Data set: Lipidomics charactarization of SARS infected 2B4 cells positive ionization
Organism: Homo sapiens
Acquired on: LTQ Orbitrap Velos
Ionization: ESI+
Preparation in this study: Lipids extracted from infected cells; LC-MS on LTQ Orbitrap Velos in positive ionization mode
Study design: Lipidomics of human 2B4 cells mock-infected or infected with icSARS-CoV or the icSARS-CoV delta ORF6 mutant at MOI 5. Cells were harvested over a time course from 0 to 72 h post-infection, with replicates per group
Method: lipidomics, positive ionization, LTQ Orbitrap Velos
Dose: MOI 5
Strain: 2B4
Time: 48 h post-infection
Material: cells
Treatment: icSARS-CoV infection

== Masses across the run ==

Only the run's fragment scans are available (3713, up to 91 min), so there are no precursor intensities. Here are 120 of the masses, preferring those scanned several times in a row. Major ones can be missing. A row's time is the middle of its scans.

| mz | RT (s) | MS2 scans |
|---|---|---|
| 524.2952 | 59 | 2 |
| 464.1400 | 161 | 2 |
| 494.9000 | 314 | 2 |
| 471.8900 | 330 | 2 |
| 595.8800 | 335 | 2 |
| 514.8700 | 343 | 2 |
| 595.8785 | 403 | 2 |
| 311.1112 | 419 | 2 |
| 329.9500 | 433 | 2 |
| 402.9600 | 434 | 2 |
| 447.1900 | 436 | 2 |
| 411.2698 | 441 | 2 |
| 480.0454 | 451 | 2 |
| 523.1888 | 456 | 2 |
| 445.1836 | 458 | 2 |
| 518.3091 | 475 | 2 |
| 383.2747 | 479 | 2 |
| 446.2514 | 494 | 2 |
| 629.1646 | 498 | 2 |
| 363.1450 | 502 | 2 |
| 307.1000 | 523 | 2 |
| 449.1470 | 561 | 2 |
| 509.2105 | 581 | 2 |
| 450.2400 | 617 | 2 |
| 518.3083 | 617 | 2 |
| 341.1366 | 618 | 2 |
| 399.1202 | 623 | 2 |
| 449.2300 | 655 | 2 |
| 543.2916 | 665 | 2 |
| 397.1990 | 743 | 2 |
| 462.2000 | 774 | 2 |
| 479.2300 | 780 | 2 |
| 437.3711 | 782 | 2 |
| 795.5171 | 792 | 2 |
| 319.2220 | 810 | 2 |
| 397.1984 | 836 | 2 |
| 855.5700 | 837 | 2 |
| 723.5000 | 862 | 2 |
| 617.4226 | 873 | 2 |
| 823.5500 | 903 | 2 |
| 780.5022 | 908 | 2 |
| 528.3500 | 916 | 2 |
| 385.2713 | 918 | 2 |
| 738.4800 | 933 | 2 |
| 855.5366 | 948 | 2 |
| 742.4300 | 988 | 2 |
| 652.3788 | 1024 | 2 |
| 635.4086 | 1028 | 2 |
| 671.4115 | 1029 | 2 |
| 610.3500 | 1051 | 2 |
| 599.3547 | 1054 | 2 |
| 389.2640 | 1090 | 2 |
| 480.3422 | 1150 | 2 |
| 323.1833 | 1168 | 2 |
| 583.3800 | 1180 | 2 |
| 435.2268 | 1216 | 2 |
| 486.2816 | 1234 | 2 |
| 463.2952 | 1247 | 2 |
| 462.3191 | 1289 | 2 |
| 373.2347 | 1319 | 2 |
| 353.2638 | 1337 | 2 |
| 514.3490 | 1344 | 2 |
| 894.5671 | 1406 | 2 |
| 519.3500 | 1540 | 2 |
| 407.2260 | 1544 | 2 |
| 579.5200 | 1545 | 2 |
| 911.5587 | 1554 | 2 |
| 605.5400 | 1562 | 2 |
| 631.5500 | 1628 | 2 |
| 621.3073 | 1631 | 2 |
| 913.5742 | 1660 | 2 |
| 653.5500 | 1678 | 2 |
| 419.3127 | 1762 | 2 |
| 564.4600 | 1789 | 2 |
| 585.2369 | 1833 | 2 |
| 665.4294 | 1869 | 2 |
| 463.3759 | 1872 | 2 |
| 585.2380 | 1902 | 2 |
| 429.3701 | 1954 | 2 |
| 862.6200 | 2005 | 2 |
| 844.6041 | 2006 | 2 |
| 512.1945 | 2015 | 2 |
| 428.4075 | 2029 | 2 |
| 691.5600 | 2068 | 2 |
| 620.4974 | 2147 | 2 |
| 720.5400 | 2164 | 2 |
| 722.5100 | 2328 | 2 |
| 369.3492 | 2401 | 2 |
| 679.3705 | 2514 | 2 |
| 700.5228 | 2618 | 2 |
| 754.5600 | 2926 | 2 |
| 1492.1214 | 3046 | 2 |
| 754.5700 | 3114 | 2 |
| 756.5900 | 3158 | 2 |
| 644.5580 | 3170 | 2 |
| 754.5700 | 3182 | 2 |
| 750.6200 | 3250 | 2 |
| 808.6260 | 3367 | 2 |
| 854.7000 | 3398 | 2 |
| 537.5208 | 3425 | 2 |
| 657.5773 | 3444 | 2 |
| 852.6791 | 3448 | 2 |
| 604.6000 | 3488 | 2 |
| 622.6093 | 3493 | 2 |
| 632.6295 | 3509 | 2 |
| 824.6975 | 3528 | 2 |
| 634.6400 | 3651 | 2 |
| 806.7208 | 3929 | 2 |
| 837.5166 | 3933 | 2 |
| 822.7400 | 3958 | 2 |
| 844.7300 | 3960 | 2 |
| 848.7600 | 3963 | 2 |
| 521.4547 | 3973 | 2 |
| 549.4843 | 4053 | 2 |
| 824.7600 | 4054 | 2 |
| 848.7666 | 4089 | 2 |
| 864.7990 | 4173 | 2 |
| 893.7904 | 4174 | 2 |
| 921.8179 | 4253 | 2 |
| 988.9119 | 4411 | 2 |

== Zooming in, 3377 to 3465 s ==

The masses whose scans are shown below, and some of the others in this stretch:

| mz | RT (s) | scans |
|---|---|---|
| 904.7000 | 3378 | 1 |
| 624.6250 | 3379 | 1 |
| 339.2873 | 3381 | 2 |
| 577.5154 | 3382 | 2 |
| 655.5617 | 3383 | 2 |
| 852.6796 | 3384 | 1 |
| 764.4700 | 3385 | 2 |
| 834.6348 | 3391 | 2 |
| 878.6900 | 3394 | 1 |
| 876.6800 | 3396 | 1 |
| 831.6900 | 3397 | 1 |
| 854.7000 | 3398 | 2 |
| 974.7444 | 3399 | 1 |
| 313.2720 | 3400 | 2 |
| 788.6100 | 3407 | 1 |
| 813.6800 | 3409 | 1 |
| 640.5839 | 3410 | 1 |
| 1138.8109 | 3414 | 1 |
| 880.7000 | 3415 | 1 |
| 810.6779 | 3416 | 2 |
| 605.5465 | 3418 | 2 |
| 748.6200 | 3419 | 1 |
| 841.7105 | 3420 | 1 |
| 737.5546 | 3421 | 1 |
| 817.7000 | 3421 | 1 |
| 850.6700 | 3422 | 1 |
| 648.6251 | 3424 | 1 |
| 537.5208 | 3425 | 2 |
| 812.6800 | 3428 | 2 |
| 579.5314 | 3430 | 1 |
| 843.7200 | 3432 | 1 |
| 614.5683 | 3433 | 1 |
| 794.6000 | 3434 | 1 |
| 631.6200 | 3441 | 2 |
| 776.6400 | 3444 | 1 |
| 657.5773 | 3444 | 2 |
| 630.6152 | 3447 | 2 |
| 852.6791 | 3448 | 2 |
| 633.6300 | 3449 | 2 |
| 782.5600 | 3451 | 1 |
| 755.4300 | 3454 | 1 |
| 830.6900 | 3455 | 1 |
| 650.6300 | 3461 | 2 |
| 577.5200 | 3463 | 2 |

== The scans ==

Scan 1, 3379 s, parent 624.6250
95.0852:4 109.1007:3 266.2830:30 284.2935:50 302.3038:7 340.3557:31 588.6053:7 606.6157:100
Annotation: Ion C40H82NO3+, likely [M+H]+ of C40H81NO3; structure open. Likely class: Sphingolipids.
Annotated peaks: m/z 95.0852 C7H11+; m/z 266.2830 C18H36N+; m/z 284.2935 C18H38NO+; m/z 302.3038 C18H40NO2+; m/z 340.3557 C22H46NO+; m/z 588.6053 C40H78NO+; m/z 606.6157 C40H80NO2+

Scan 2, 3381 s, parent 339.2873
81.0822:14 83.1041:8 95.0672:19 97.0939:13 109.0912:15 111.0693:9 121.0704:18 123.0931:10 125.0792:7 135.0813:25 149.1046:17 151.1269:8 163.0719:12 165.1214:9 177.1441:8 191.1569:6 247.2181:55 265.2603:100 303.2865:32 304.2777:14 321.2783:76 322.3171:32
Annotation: Tentative composition C21H39O3+. May be an in-source fragment. Some main peaks are unassigned, so the spectrum may be mixed.

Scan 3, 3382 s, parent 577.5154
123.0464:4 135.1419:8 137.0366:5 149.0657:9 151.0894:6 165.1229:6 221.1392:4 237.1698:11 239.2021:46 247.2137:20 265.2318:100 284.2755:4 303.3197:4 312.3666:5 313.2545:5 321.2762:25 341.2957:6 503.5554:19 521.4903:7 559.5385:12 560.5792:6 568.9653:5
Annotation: Ion formula C37H69O4+; adduct and structure open. This scan alone may not settle the call.

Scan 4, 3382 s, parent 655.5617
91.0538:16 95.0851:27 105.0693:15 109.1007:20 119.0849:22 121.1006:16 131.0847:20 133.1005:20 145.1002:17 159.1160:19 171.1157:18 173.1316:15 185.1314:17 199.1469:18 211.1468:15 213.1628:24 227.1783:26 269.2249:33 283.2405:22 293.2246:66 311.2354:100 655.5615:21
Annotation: Ion formula C43H75O4+; adduct and structure open.
Annotated peaks: m/z 91.0538 C7H7+; m/z 95.0851 C7H11+; m/z 105.0693 C8H9+; m/z 109.1007 C8H13+; m/z 119.0849 C9H11+; m/z 121.1006 C9H13+; m/z 131.0847 C10H11+; m/z 133.1005 C10H13+; m/z 145.1002 C11H13+; m/z 159.1160 C12H15+; m/z 171.1157 C13H15+; m/z 173.1316 C13H17+; m/z 185.1314 C14H17+; m/z 199.1469 C15H19+; m/z 211.1468 C16H19+; m/z 213.1628 C16H21+; m/z 227.1783 C17H23+; m/z 269.2249 C20H29+; m/z 283.2405 C21H31+; m/z 293.2246 C22H29+; m/z 311.2354 C22H31O+; m/z 655.5615 precursor

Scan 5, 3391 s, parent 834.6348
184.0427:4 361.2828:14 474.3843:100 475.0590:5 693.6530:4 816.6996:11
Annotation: Ion formula C49H89NO7P+; adduct and structure open. Likely class: Glycerophospholipids. This scan alone may not settle the call.
Annotated peaks: m/z 693.6530 C48H85O2+

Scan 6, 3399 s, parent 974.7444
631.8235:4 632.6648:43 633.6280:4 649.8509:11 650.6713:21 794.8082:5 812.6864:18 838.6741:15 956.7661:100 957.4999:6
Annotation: Tentative composition C54H104NO13+. Some main peaks are unassigned, so the spectrum may be mixed.

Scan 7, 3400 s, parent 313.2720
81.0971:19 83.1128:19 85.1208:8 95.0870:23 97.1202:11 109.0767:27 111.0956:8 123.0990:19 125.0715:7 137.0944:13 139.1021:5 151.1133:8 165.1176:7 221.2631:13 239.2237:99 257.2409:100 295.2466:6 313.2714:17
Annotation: Ion formula C19H37O3+; adduct and structure open. This scan alone may not settle the call. Some main peaks are unassigned, so the spectrum may be mixed.

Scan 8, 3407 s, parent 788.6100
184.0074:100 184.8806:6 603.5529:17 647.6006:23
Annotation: Tentative composition C44H87NO8P+. This scan alone may not settle the call.

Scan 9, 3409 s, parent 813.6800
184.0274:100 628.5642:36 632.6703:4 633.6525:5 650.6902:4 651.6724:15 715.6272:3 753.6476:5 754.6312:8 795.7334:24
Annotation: Ion C47H94N2O6P+, likely [M+H]+ of C47H93N2O6P; structure open. This scan alone may not settle the call.
Annotated peaks: m/z 184.0274 C8H9O3P+•; m/z 633.6525 C43H85O2+; m/z 651.6724 C42H87N2O2+; m/z 753.6476 C46H90O5P+

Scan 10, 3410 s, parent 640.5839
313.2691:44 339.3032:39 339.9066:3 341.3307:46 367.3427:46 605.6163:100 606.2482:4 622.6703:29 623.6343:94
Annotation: Tentative composition C39H78NO5+. This scan alone may not settle the call. Some main peaks are unassigned, so the spectrum may be mixed.

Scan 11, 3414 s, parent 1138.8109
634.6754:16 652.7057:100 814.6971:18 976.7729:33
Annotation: Tentative composition C60H116NO18+. This scan alone may not settle the call.

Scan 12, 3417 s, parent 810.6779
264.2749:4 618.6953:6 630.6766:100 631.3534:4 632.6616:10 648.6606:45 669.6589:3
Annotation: Tentative composition C48H92NO8+. This scan alone may not settle the call.

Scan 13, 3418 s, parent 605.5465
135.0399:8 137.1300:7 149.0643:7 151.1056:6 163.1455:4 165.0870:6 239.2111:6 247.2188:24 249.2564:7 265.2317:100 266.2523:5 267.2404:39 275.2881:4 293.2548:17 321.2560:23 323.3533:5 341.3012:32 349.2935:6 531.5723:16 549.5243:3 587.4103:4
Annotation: Tentative composition C39H73O4+.

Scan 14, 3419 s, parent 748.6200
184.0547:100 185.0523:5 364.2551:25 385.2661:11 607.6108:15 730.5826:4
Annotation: Tentative composition C42H87NO7P+. This scan alone may not settle the call. Some main peaks are unassigned, so the spectrum may be mixed.

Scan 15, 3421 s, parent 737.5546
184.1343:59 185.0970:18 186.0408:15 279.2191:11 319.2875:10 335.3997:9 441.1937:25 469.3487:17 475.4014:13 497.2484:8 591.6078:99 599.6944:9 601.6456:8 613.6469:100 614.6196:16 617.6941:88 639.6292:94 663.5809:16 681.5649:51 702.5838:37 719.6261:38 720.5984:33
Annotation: Tentative composition C42H78N2O6P+. This scan alone may not settle the call. Some main peaks are unassigned, so the spectrum may be mixed.

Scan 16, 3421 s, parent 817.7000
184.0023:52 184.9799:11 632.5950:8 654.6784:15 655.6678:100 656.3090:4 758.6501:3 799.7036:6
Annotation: Tentative composition C47H96N2O6P+. What was isolated is the M+2 isotope of that ion.

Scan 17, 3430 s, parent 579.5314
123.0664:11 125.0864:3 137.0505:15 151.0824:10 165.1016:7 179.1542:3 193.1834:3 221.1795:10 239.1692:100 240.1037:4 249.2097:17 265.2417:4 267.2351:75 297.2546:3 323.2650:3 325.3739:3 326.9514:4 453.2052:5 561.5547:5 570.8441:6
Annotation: Ion formula C37H71O4+; adduct and structure open. This scan alone may not settle the call.

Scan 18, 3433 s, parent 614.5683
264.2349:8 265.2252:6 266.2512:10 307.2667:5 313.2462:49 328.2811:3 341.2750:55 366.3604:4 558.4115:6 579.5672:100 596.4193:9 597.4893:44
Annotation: Tentative composition C37H76NO5+. Some main peaks are unassigned, so the spectrum may be mixed.

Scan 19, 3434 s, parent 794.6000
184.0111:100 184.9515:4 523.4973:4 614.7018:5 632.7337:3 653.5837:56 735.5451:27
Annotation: Tentative composition C46H85NO7P+. This scan alone may not settle the call. Some main peaks are unassigned, so the spectrum may be mixed.

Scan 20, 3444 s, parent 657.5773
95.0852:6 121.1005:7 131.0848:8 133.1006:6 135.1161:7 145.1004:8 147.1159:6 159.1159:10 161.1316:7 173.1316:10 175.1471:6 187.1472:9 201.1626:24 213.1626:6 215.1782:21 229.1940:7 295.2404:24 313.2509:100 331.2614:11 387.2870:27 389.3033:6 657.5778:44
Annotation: Ion formula C43H77O4+; adduct and structure open. Likely class: Glycerolipids.
Annotated peaks: m/z 95.0852 C7H11+; m/z 121.1005 C9H13+; m/z 131.0848 C10H11+; m/z 133.1006 C10H13+; m/z 135.1161 C10H15+; m/z 145.1004 C11H13+; m/z 147.1159 C11H15+; m/z 159.1159 C12H15+; m/z 161.1316 C12H17+; m/z 173.1316 C13H17+; m/z 175.1471 C13H19+; m/z 187.1472 C14H19+; m/z 201.1626 C15H21+; m/z 213.1626 C16H21+; m/z 215.1782 C16H23+; m/z 229.1940 C17H25+; m/z 295.2404 C22H31+; m/z 313.2509 C22H33O+; m/z 331.2614 C22H35O2+; m/z 387.2870 C25H39O3+; m/z 389.3033 C25H41O3+; m/z 657.5778 precursor

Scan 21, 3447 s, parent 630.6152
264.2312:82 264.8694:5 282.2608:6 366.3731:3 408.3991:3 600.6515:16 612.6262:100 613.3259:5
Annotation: Ion formula C42H80NO2+; adduct and structure open. This scan alone may not settle the call. Some main peaks are unassigned, so the spectrum may be mixed.

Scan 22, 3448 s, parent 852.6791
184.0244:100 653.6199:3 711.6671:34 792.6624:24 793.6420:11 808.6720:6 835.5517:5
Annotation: Tentative composition C50H95NO7P+. This scan alone may not settle the call.

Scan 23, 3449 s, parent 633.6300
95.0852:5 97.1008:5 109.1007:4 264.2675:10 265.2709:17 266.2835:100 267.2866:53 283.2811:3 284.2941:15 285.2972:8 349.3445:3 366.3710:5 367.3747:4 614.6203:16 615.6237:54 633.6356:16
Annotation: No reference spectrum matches. No confident formula. Fragments with one fitting formula: 97.1008 C7H13+, 95.0852 C7H11+.

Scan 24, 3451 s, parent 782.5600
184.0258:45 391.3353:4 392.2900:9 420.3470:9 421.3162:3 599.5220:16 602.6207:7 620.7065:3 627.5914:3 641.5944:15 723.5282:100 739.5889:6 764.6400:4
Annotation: Tentatively the lipid PC 34:1 (C42H82NO8P, [M+Na]+). This scan alone may not settle the call.
Annotated peaks: m/z 641.5944 C40H82O3P+

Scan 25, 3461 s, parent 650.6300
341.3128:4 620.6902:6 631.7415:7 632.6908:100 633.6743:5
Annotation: Reads as inorganic or metal-containing ion. This scan alone may not settle the call.

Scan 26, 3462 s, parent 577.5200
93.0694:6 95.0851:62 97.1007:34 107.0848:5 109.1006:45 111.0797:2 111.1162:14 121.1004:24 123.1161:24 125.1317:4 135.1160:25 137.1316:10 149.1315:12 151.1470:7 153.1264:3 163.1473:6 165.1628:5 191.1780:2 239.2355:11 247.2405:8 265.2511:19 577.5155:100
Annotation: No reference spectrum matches. No confident formula. Fragments with one fitting formula: 165.1628 C12H21+, 163.1473 C12H19+, 151.1470 C11H19+, 149.1315 C11H17+, 137.1316 C10H17+, 135.1160 C10H15+, 125.1317 C9H17+, 123.1161 C9H15+, 121.1004 C9H13+, 111.1162 C8H15+, 109.1006 C8H13+, 107.0848 C8H11+, 97.1007 C7H13+, 95.0851 C7H11+, 93.0694 C7H9+.

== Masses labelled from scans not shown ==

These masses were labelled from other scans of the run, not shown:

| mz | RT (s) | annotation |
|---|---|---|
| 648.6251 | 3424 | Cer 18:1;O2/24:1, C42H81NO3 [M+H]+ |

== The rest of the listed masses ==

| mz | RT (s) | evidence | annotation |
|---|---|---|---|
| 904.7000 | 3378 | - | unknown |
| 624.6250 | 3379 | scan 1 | probably C40H81NO3 [M+H]+ |
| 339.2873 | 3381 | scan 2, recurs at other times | tentatively C21H39O3+ (the spectrum may be mixed) (perhaps background, or a peak's tail) |
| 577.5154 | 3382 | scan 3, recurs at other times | probably C37H69O4+ (perhaps background, or a peak's tail) |
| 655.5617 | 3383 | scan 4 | C43H75O4+ |
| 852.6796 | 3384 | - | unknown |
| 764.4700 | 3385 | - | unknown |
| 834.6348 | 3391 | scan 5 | probably C49H89NO7P+ |
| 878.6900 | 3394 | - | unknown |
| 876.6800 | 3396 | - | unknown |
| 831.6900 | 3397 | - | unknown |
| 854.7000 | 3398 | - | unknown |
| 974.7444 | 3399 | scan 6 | tentatively C54H104NO13+ (the spectrum may be mixed) |
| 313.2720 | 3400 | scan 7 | probably C19H37O3+ (the spectrum may be mixed) |
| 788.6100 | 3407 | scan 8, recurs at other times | tentatively C44H87NO8P+ (perhaps background, or a peak's tail) |
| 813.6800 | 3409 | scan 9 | probably C47H93N2O6P [M+H]+ |
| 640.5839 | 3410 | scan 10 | tentatively C39H78NO5+ (the spectrum may be mixed) |
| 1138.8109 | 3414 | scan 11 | tentatively C60H116NO18+ |
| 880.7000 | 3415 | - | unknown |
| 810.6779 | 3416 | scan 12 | tentatively C48H92NO8+ |
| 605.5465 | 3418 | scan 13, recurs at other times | tentatively C39H73O4+ (perhaps background, or a peak's tail) |
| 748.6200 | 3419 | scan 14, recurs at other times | tentatively C42H87NO7P+ (the spectrum may be mixed) (perhaps background, or a peak's tail) |
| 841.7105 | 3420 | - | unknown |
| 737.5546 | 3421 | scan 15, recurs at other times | tentatively C42H78N2O6P+ (the spectrum may be mixed) (perhaps background, or a peak's tail) |
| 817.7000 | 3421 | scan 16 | perhaps an isotope peak of C47H96N2O6P+ |
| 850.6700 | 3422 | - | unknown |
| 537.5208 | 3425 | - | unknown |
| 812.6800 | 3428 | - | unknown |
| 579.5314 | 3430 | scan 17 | probably C37H71O4+ |
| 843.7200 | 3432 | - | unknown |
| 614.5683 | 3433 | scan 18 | tentatively C37H76NO5+ (the spectrum may be mixed) |
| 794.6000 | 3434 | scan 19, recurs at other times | tentatively C46H85NO7P+ (the spectrum may be mixed) (perhaps background, or a peak's tail) |
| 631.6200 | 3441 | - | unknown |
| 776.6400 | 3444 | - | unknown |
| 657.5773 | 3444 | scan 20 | C43H77O4+ |
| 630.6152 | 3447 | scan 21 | probably C42H80NO2+ (the spectrum may be mixed) |
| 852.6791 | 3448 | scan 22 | tentatively C50H95NO7P+ |
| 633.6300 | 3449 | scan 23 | unknown |
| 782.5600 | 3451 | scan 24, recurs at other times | tentatively PC 34:1, C42H82NO8P [M+Na]+ (perhaps background, or a peak's tail) |
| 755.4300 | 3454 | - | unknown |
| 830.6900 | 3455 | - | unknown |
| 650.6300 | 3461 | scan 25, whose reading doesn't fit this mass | unknown |
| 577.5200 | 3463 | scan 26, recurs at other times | unknown (perhaps background, or a peak's tail) |